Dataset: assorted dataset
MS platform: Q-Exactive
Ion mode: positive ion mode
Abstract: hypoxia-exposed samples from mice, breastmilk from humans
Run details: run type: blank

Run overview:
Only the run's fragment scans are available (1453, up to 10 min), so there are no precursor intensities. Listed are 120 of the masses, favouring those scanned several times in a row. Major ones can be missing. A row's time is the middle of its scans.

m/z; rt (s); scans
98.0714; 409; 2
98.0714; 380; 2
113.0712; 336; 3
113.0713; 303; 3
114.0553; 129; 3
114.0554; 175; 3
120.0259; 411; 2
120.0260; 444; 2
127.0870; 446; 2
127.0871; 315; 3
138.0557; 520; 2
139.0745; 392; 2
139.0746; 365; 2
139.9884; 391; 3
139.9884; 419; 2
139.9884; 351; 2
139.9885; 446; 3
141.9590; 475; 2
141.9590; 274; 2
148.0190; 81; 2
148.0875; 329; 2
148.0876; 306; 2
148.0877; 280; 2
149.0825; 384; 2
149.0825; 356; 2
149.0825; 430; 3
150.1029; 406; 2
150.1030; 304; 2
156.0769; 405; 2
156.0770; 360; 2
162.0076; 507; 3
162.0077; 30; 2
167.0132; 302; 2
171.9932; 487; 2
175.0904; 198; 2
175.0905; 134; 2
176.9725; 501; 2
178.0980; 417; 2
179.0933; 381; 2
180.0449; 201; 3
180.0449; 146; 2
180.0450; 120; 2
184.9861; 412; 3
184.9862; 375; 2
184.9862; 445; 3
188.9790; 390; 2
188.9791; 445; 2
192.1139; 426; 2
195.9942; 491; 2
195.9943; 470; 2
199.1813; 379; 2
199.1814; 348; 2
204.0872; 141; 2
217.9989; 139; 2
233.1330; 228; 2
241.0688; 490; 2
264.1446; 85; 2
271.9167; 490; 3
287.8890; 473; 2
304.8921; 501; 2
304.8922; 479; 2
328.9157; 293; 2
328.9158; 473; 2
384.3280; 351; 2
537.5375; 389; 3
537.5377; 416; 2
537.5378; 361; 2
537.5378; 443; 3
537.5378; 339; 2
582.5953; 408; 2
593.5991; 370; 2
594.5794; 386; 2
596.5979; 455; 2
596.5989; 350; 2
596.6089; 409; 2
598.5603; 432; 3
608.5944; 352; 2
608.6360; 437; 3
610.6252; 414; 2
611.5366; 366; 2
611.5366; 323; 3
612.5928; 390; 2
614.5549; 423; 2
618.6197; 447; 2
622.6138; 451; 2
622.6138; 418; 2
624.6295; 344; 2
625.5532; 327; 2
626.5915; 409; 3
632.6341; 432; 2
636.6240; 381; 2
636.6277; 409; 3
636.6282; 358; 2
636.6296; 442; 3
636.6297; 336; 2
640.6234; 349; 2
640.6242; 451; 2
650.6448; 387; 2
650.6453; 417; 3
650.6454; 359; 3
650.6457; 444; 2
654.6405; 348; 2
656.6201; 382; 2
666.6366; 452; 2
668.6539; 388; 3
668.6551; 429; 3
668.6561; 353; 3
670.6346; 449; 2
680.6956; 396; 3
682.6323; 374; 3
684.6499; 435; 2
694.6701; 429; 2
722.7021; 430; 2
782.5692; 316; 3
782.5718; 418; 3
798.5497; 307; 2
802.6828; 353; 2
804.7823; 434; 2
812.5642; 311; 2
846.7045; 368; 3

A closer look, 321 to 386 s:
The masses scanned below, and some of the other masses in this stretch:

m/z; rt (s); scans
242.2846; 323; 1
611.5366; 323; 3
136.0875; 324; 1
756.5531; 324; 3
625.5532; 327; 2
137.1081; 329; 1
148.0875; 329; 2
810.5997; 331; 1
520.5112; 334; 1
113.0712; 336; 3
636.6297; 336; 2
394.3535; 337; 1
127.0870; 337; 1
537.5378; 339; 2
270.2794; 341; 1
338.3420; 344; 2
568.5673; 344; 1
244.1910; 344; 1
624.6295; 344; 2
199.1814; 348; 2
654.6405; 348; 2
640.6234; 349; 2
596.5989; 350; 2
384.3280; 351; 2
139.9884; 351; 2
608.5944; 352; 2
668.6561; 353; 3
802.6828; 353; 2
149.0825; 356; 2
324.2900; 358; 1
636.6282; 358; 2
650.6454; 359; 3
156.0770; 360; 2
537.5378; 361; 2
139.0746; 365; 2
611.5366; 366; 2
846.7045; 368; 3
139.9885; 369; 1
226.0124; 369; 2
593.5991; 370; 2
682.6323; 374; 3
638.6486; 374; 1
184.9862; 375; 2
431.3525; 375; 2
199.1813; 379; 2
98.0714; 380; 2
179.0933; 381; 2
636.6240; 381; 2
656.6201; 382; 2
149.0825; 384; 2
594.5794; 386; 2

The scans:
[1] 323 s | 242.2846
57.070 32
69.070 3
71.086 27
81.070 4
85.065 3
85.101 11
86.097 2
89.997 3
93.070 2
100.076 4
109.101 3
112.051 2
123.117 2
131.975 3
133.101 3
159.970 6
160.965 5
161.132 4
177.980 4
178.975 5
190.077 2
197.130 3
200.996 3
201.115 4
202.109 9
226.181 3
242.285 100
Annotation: Ion formula C16H36N+; adduct and structure open. Confidence 1.00. Class: Organonitrogen compounds.
Peaks: 57.070: C4H9+; 69.070: C5H9+; 71.086: C5H11+; 85.101: C6H13+; 86.097: C5H12N+; 242.285: C16H36N+ (precursor)

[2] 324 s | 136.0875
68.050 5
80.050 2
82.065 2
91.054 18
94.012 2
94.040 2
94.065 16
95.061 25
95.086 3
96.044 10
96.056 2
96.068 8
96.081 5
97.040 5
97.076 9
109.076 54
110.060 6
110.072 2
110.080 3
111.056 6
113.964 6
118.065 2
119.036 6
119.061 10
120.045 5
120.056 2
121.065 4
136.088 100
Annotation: Ion formula C7H10N3+; adduct and structure open. Confidence 0.99.
Peaks: 68.050: C4H6N+ (loss of C3H4N2); 80.050: C5H6N+ (loss of C2H4N2); 94.065: C6H8N+ (loss of CH2N2); 95.061: C5H7N2+ (loss of C2H3N); 96.081: C6H10N+ (loss of CN2); 97.076: C5H9N2+ (loss of C2HN); 109.076: C6H9N2+ (loss of HCN); 110.072: C5H8N3+ (loss of C2H2); 119.061: C7H7N2+ (loss of NH3); 136.088: C7H10N3+ (precursor)

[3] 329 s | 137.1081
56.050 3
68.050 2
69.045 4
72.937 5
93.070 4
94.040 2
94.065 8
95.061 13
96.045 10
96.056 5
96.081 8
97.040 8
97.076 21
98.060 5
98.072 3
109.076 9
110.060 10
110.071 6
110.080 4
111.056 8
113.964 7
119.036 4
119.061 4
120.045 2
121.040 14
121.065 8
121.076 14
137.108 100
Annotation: Ion formula probably C8H13N2+. This spectrum alone may not be enough to confirm it.

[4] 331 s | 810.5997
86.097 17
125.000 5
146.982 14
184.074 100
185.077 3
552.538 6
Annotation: C46H85NO8P+; most likely C46H84NO8P as [M+H]+. No structure assigned. Confidence 0.93. Class: Glycerophospholipids.
Peaks: 86.097: C5H12N+; 125.000: C2H6O4P+; 184.074: C5H15NO4P+; 552.538: C35H70NO3+

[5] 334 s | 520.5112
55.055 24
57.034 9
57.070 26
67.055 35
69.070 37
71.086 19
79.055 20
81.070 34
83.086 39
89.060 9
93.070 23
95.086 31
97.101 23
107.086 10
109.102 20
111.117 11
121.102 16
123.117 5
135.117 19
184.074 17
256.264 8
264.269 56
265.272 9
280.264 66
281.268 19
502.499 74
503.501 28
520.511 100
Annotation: Level 3: Cer 18:1;O2/16:0 | C34H67NO3 | [M+H-H2O]+.
Peaks: 55.055: C4H7+; 57.034: C3H5O+; 57.070: C4H9+; 67.055: C5H7+; 69.070: C5H9+; 71.086: C5H11+; 79.055: C6H7+; 81.070: C6H9+; 83.086: C6H11+; 93.070: C7H9+; 95.086: C7H11+; 97.101: C7H13+; 107.086: C8H11+; 109.102: C8H13+; 111.117: C8H15+; 121.102: C9H13+; 123.117: C9H15+; 135.117: C10H15+; 256.264: C16H34NO+; 264.269: C18H34N+; 280.264: C18H34NO+; 502.499: C34H64NO+ (loss of H2O); 520.511: C34H66NO2+ (precursor)

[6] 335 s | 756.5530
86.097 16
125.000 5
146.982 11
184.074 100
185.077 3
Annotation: Lipid PC 34:3 (C42H78NO8P, [M+H]+); chains and positions are not fixed. Confidence 0.96.
Peaks: 86.097: C5H12N+; 125.000: C2H6O4P+; 184.074: C5H15NO4P+

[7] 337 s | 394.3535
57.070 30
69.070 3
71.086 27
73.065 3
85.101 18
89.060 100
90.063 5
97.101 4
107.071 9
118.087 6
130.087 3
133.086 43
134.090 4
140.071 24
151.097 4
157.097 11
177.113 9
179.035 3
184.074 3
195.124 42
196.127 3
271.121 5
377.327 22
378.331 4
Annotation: C21H48NO5+; most likely C21H44O5 as [M+NH4]+. No structure assigned. Confidence 0.98. Class: Organooxygen compounds.
Peaks: 57.070: C4H9+; 71.086: C5H11+; 85.101: C6H13+; 97.101: C7H13+; 107.071: C4H11O3+; 151.097: C6H15O4+; 195.124: C8H19O5+; 377.327: C21H45O5+ (loss of NH3)

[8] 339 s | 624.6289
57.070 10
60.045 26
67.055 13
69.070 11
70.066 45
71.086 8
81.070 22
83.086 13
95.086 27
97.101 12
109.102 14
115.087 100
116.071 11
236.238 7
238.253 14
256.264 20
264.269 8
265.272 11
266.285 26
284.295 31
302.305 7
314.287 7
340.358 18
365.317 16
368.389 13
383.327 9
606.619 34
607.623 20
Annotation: Ion formula C40H82NO3+; adduct and structure open. Confidence 0.96. Class: Sphingolipids.
Peaks: 57.070: C4H9+; 60.045: C2H6NO+; 67.055: C5H7+; 69.070: C5H9+; 70.066: C4H8N+; 71.086: C5H11+; 81.070: C6H9+; 83.086: C6H11+; 95.086: C7H11+; 97.101: C7H13+; 109.102: C8H13+; 116.071: C5H10NO2+; 236.238: C16H30N+; 238.253: C16H32N+; 256.264: C16H34NO+; 264.269: C18H34N+; 266.285: C18H36N+; 284.295: C18H38NO+; 302.305: C18H40NO2+; 340.358: C22H46NO+; 368.389: C24H50NO+; 606.619: C40H80NO2+ (loss of H2O)

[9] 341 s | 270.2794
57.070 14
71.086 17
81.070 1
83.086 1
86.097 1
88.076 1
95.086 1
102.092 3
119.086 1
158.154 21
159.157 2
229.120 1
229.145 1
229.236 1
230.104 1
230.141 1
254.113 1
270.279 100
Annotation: C17H36NO+; most likely C17H35NO as [M+H]+. No structure assigned. Confidence 0.95.
Possible structures for C17H35NO [M+H]+ (probability): 0.28 N,N-bis(2-ethylhexyl)formamide, CCCCC(CC)CN(C=O)CC(CC)CCCC; 0.06 N,N-dioctylformamide, CCCCCCCCN(C=O)CCCCCCCC; 0.04 N-octylnonanamide, CCCCCCCCNC(=O)CCCCCCCC; 0.62 something else
Peaks: 57.070: C4H9+; 71.086: C5H11+; 86.097: C5H12N+; 102.092: C5H12NO+; 158.154: C9H20NO+; 270.279: C17H36NO+ (precursor)

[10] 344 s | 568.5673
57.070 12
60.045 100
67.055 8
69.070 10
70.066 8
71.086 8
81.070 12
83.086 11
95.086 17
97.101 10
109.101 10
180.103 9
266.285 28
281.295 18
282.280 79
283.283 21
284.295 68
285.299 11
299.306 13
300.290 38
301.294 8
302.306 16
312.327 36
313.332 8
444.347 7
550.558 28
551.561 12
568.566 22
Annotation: Ion formula C36H74NO3+; adduct and structure open. Confidence 0.95.
Possible structures for C36H75NO4 [M+H-H2O]+ (probability): 0.17 CCCCCCCCCCCCCCCCCC(O)NC(CO)C(O)C(O)CCCCCCCCCCCCCC (in silico); 0.83 something else
Peaks: 57.070: C4H9+; 60.045: C2H6NO+; 67.055: C5H7+; 69.070: C5H9+; 70.066: C4H8N+; 71.086: C5H11+; 81.070: C6H9+; 83.086: C6H11+; 95.086: C7H11+; 97.101: C7H13+; 109.101: C8H13+; 266.285: C18H36N+; 282.280: C18H36NO+; 284.295: C18H38NO+; 300.290: C18H38NO2+; 302.306: C18H40NO2+; 312.327: C20H42NO+; 550.558: C36H72NO2+ (loss of H2O); 568.566: C36H74NO3+ (precursor)

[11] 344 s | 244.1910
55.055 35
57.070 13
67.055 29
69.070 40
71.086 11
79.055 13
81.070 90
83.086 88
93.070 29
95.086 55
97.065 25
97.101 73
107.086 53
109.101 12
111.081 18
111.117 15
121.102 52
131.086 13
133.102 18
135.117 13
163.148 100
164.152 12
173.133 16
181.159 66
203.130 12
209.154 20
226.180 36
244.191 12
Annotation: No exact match. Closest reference: Brassylic acid, O=C(O)CCCCCCCCCCCC(=O)O ([M+H]+ 245.1747), shifted by -0.9840 (+HN -O). That gives C13H25NO3 ([M+H]+). Likely change: O replaced by NH (such as acid to amide). The link is tentative.
Peaks: 55.055: C4H7+; 57.070: C4H9+; 67.055: C5H7+; 69.070: C5H9+; 71.086: C5H11+; 79.055: C6H7+; 81.070: C6H9+; 83.086: C6H11+; 93.070: C7H9+; 95.086: C7H11+; 97.065: C6H9O+; 97.101: C7H13+; 107.086: C8H11+; 109.101: C8H13+; 111.081: C7H11O+; 121.102: C9H13+; 131.086: C10H11+; 135.117: C10H15+; 163.148: C12H19+; 173.133: C13H17+; 181.159: C12H21O+ (loss of CH5NO2); 209.154: C13H21O2+ (loss of H2O + NH3); 226.180: C13H24NO2+ (loss of H2O); 244.191: C13H26NO3+ (precursor)

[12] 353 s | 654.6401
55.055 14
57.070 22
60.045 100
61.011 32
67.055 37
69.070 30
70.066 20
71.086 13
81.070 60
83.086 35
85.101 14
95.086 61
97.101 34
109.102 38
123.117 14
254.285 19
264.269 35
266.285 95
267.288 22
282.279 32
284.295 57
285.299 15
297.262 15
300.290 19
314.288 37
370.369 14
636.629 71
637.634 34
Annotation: C41H84NO4+; most likely C41H83NO4 as [M+H]+. No structure assigned. Confidence 0.96. Class: Sphingolipids.
Peaks: 55.055: C4H7+; 57.070: C4H9+; 60.045: C2H6NO+; 67.055: C5H7+; 69.070: C5H9+; 70.066: C4H8N+; 71.086: C5H11+; 81.070: C6H9+; 83.086: C6H11+; 85.101: C6H13+; 95.086: C7H11+; 97.101: C7H13+; 109.102: C8H13+; 123.117: C9H15+; 254.285: C17H36N+; 264.269: C18H34N+; 266.285: C18H36N+; 282.279: C18H36NO+; 284.295: C18H38NO+; 300.290: C18H38NO2+; 370.369: C23H48NO2+; 636.629: C41H82NO3+ (loss of H2O)

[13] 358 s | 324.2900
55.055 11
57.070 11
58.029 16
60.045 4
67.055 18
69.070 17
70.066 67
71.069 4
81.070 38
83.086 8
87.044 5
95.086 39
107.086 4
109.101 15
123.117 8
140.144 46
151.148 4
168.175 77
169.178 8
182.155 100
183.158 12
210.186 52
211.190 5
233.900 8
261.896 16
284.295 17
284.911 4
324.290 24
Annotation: C20H38NO2+; most likely C20H37NO2 as [M+H]+. No structure assigned. Confidence 0.72.
Peaks: 55.055: C4H7+; 57.070: C4H9+; 58.029: C2H4NO+; 67.055: C5H7+; 69.070: C5H9+; 70.066: C4H8N+; 81.070: C6H9+; 83.086: C6H11+; 87.044: C4H7O2+; 95.086: C7H11+; 109.101: C8H13+; 123.117: C9H15+; 140.144: C9H18N+; 168.175: C11H22N+; 182.155: C11H20NO+; 210.186: C13H24NO+; 324.290: C20H38NO2+ (precursor)

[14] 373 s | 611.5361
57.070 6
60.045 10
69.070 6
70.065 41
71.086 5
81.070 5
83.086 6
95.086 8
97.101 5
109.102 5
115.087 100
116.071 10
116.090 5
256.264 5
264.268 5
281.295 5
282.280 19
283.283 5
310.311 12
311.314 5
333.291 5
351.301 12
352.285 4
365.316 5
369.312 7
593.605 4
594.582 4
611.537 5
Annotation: [M+H]+ of C36H70N2O5; a weak lead is 5-amino-2-(9-tridecanoyloxyoctadecanoylamino)pentanoic acid, CCCCCCCCCCCCC(=O)OC(CCCCCCCCC)CCCCCCCC(=O)NC(CCCN)C(=O)O or something close to it. Confidence 0.52. Class: Carboxylic acids and derivatives.
Peaks: 57.070: C4H9+; 60.045: C2H6NO+; 69.070: C5H9+; 70.065: C4H8N+; 71.086: C5H11+; 81.070: C6H9+; 83.086: C6H11+; 95.086: C7H11+; 97.101: C7H13+; 109.102: C8H13+; 115.087: C5H11N2O+; 116.071: C5H10NO2+; 256.264: C16H34NO+; 264.268: C18H34N+; 281.295: C18H37N2+; 282.280: C18H36NO+; 310.311: C20H40NO+; 333.291: C21H37N2O+; 351.301: C21H39N2O2+; 352.285: C21H38NO3+; 365.316: C22H41N2O2+; 369.312: C21H41N2O3+; 611.537: C36H71N2O5+ (precursor)

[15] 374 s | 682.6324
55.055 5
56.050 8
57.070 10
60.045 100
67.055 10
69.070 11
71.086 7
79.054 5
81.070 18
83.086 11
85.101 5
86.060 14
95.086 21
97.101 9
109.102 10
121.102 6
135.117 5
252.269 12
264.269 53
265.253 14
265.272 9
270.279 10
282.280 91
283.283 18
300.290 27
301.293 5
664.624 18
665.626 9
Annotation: A weak lead: Cer 42:1;O4, C42H83NO5, [M+H]+. Confidence 0.53.
Peaks: 55.055: C4H7+; 56.050: C3H6N+; 57.070: C4H9+; 60.045: C2H6NO+; 67.055: C5H7+; 69.070: C5H9+; 71.086: C5H11+; 79.054: C6H7+; 81.070: C6H9+; 83.086: C6H11+; 85.101: C6H13+; 86.060: C4H8NO+; 95.086: C7H11+; 97.101: C7H13+; 109.102: C8H13+; 121.102: C9H13+; 135.117: C10H15+; 252.269: C17H34N+; 264.269: C18H34N+; 265.253: C18H33O+; 270.279: C17H36NO+; 282.280: C18H36NO+; 300.290: C18H38NO2+; 664.624: C42H82NO4+ (loss of H2O)

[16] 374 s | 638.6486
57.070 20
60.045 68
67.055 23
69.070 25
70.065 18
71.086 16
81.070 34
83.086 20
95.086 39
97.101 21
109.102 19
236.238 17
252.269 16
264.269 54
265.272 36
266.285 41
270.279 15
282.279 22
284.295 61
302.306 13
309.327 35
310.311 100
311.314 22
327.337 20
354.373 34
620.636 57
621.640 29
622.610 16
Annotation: C41H84NO3+; most likely C41H83NO3 as [M+H]+. No structure assigned. Confidence 0.92. Class: Sphingolipids.
Peaks: 57.070: C4H9+; 60.045: C2H6NO+; 67.055: C5H7+; 69.070: C5H9+; 70.065: C4H8N+; 71.086: C5H11+; 81.070: C6H9+; 83.086: C6H11+; 95.086: C7H11+; 97.101: C7H13+; 109.102: C8H13+; 236.238: C16H30N+; 252.269: C17H34N+; 264.269: C18H34N+; 266.285: C18H36N+; 270.279: C17H36NO+; 282.279: C18H36NO+; 284.295: C18H38NO+; 302.306: C18H40NO2+; 310.311: C20H40NO+; 354.373: C23H48NO+; 620.636: C41H82NO2+ (loss of H2O)

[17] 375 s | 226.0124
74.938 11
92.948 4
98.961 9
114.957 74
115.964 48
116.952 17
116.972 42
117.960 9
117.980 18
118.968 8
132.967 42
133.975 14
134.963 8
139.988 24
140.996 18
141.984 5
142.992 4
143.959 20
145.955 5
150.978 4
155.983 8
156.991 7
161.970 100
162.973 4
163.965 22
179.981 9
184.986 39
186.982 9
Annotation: Reads as inorganic or metal-containing ion. Confidence 0.80.

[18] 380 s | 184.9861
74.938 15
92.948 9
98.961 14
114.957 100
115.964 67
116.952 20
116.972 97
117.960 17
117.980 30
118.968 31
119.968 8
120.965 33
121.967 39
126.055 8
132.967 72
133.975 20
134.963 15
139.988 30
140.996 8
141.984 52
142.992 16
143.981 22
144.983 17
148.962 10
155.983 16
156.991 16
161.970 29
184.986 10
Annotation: Reads as inorganic or metal-containing ion. Confidence 0.80.

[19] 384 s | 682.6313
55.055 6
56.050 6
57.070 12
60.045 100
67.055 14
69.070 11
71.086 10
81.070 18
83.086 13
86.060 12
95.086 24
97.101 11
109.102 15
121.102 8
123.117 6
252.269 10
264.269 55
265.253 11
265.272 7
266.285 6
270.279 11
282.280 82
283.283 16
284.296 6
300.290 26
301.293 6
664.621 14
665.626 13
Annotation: Probably Cer 42:1;O4, C42H83NO5, as [M+H]+. This scan alone may not settle the call. Confidence 0.70.
Peaks: 55.055: C4H7+; 56.050: C3H6N+; 57.070: C4H9+; 60.045: C2H6NO+; 67.055: C5H7+; 69.070: C5H9+; 71.086: C5H11+; 81.070: C6H9+; 83.086: C6H11+; 86.060: C4H8NO+; 95.086: C7H11+; 97.101: C7H13+; 109.102: C8H13+; 121.102: C9H13+; 123.117: C9H15+; 252.269: C17H34N+; 264.269: C18H34N+; 265.253: C18H33O+; 266.285: C18H36N+; 270.279: C17H36NO+; 282.280: C18H36NO+; 284.296: C18H38NO+; 300.290: C18H38NO2+

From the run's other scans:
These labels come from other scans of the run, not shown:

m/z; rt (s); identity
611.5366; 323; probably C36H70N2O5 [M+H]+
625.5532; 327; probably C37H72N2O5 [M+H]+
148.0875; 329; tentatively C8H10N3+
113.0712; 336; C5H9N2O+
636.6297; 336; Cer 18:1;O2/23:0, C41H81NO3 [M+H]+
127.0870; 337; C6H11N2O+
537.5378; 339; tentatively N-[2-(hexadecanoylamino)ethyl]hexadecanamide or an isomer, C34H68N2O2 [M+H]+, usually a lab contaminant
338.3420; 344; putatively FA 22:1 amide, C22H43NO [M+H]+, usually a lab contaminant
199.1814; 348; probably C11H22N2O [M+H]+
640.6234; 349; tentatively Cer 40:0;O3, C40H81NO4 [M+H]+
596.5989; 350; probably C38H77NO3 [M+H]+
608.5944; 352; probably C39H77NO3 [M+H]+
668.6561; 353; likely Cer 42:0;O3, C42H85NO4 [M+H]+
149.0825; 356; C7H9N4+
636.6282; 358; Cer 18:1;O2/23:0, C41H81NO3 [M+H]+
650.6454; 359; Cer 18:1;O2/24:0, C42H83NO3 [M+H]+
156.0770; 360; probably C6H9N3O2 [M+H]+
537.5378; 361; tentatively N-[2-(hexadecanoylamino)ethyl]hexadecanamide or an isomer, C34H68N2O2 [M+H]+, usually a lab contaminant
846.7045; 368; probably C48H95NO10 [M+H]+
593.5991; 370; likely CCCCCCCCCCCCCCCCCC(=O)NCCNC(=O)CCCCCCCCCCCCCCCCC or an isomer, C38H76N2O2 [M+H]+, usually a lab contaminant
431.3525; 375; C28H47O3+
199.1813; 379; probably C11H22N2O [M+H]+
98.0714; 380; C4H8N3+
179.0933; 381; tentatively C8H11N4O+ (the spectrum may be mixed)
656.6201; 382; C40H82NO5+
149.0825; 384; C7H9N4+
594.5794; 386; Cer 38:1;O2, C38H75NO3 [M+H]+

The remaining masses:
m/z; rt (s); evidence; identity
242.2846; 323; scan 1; C16H36N+
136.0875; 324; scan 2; C7H10N3+
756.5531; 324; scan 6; PC 34:3, C42H78NO8P [M+H]+
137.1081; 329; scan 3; tentatively C8H13N2+
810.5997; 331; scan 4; probably C46H84NO8P [M+H]+
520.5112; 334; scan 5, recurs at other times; Cer 18:1;O2/16:0, C34H67NO3 [M+H-H2O]+ (perhaps background, or a peak's tail)
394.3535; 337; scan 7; probably C21H44O5 [M+NH4]+
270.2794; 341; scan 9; probably C17H35NO [M+H]+
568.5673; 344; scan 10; C36H74NO3+
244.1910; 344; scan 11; probably C13H25NO3 [M+H]+
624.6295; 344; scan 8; C40H82NO3+
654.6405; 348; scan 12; probably C41H83NO4 [M+H]+
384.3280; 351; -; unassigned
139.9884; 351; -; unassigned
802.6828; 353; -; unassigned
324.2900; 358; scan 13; probably C20H37NO2 [M+H]+
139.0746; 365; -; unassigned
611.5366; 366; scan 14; tentatively 5-amino-2-(9-tridecanoyloxyoctadecanoylamino)pentanoic acid or an isomer, C36H70N2O5 [M+H]+
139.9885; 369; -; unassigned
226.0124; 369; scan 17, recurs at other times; probably an inorganic or metal-containing ion (perhaps background, or a peak's tail)
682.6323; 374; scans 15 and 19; likely Cer 42:1;O4, C42H83NO5 [M+H]+
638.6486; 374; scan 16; probably C41H83NO3 [M+H]+
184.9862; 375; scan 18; probably an inorganic or metal-containing ion
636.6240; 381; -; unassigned